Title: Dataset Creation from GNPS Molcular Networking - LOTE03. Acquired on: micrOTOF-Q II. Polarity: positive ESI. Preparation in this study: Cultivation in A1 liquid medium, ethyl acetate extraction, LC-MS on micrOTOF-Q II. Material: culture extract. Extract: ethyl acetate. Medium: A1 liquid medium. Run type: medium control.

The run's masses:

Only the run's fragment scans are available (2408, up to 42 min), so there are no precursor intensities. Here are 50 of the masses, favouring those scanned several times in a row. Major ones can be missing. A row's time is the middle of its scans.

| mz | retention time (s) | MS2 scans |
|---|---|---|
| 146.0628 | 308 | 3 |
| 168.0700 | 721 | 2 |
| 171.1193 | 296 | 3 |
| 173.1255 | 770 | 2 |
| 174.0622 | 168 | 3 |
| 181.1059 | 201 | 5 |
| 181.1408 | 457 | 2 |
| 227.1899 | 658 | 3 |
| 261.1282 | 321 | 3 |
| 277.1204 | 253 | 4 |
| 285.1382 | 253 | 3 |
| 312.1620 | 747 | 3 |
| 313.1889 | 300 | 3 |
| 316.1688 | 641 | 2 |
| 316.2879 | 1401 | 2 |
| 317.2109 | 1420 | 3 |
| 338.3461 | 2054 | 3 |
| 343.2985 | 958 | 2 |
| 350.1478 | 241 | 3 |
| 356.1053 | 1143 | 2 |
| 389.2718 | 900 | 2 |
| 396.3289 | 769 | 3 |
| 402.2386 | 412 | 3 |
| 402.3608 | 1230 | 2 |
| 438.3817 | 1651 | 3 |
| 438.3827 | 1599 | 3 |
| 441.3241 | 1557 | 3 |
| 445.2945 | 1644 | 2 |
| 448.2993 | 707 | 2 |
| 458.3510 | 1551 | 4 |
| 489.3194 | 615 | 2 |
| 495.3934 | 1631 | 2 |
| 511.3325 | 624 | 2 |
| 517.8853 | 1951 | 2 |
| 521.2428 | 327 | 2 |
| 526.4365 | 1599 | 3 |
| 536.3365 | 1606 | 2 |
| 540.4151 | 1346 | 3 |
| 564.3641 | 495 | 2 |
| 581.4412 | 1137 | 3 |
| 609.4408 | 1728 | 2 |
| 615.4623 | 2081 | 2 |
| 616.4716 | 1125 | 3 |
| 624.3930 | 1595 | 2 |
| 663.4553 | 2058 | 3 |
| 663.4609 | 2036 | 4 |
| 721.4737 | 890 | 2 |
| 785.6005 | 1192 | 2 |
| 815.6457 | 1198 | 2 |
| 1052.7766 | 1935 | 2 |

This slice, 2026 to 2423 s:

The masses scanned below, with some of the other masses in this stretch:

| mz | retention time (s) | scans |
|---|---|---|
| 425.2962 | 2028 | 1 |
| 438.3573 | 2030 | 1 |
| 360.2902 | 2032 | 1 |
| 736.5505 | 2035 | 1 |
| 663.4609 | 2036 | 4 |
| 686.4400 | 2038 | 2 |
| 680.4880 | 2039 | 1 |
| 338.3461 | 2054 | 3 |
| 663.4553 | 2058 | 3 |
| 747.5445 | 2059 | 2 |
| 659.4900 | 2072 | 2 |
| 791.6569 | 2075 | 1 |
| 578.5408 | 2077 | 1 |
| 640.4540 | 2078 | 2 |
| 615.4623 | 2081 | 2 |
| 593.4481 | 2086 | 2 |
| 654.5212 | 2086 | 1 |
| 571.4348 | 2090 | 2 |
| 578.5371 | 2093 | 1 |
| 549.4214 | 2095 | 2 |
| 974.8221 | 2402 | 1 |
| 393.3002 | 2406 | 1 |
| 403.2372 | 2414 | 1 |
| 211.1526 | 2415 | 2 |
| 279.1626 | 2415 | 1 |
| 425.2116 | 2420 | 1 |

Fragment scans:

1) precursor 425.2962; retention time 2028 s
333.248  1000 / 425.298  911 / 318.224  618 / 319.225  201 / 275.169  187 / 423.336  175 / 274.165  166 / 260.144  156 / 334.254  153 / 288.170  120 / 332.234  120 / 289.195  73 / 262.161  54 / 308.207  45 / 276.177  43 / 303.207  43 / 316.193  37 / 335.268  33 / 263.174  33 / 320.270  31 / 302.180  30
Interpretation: Formula candidates: C25H37N4O2+ 0.13.

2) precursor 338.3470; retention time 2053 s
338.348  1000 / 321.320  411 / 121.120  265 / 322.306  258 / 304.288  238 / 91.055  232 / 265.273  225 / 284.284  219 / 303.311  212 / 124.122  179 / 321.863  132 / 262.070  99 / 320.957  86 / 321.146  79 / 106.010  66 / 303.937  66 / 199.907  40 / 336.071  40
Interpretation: Mass differences fit NH3 to 321.320. Low-mass fragments fit 91.055 C7H7+. Commonly read as 91.055 (benzyl or tropylium), though other structures fit.

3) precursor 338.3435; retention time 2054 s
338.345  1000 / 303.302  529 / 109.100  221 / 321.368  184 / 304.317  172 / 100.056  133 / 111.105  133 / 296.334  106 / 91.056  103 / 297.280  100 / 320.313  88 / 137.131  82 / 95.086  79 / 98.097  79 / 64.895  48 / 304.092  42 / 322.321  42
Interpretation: Low-mass fragments fit 98.097 C6H12N+, 95.086 C7H11+.

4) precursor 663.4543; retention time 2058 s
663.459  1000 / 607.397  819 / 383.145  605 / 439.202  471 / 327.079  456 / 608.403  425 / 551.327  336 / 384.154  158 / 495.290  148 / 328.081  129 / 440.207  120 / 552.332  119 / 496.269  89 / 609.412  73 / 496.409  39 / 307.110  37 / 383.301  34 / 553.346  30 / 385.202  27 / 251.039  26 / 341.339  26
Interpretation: Ion formula probably C42H64O4P+. Another ion of the same compound would help confirm this.

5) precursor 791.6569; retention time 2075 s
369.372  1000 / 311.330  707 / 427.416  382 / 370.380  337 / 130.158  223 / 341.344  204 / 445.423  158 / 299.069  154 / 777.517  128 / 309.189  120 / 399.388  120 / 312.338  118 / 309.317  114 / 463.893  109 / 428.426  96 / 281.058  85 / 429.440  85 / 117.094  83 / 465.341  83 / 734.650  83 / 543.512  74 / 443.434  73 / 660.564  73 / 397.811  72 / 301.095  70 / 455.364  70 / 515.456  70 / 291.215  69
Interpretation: Low-mass fragments fit 130.158 C8H20N+.

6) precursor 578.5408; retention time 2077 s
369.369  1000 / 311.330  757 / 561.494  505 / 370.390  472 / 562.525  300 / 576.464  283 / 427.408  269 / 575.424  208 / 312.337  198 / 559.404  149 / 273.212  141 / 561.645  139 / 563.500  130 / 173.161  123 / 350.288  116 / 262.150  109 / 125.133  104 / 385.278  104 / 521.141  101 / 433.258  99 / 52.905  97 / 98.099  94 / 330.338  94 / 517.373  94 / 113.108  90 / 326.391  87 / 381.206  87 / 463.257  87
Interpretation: Low-mass fragments fit 125.133 C9H17+, 113.108 C6H13N2+.

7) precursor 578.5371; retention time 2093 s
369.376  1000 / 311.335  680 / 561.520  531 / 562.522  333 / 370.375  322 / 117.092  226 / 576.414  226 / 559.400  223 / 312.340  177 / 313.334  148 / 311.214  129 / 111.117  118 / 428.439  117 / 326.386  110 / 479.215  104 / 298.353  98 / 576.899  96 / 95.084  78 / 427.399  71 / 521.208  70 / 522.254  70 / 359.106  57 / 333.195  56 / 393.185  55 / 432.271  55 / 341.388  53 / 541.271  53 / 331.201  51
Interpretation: Low-mass fragments fit 117.092 C6H13O2+, 111.117 C8H15+.

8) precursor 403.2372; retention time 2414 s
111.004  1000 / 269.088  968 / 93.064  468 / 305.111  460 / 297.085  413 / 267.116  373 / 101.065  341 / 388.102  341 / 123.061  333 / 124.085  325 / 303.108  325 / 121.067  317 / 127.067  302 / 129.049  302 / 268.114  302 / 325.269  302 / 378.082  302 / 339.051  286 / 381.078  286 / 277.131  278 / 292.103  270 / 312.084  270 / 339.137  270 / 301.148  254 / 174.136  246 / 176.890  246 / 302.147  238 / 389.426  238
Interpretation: Ion formula probably C21H31N4O4+. Much of the strong signal is not assigned to this ion.

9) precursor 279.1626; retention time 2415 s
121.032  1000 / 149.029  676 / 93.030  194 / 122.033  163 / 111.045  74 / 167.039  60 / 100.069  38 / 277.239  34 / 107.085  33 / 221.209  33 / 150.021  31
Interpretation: C16H23O4+; most likely C16H22O4 as [M+H]+. No structure assigned. Much of the strong signal is not assigned to this ion.

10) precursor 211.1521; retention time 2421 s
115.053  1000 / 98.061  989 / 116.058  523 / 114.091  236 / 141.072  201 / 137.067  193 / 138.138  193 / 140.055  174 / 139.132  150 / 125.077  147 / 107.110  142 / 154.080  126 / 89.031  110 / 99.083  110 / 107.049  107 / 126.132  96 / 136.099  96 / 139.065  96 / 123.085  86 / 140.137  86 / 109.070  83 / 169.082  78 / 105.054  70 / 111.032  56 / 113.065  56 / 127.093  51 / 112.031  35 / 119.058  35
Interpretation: No confident match or formula.

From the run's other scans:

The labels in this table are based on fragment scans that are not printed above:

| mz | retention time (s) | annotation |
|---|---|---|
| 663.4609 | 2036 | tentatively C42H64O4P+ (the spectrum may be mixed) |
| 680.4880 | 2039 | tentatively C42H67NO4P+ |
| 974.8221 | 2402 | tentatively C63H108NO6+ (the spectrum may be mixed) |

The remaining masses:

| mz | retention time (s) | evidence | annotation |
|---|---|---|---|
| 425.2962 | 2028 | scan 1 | unknown |
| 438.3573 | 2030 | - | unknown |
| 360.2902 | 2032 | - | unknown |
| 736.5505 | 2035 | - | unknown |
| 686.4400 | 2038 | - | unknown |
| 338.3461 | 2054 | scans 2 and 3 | unknown |
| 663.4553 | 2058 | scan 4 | tentatively C42H64O4P+ |
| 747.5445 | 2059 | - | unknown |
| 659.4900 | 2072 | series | likely an ethoxylated polymer, one of a series 44.026 Da apart in neutral mass |
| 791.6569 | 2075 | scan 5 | unknown |
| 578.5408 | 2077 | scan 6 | unknown |
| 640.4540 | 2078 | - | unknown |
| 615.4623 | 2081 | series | likely an ethoxylated polymer, one of a series 44.026 Da apart in neutral mass |
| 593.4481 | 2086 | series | likely an ethoxylated polymer, one of a series 44.026 Da apart in neutral mass |
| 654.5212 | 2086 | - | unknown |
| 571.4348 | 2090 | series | likely an ethoxylated polymer, one of a series 44.026 Da apart in neutral mass |
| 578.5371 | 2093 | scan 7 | unknown |
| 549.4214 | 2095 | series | likely an ethoxylated polymer, one of a series 44.026 Da apart in neutral mass |
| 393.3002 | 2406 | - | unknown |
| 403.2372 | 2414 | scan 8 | tentatively C21H31N4O4+ (the spectrum may be mixed) |
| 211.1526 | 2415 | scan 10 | unknown |
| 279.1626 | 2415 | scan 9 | probably C16H22O4 [M+H]+ (the spectrum may be mixed) |
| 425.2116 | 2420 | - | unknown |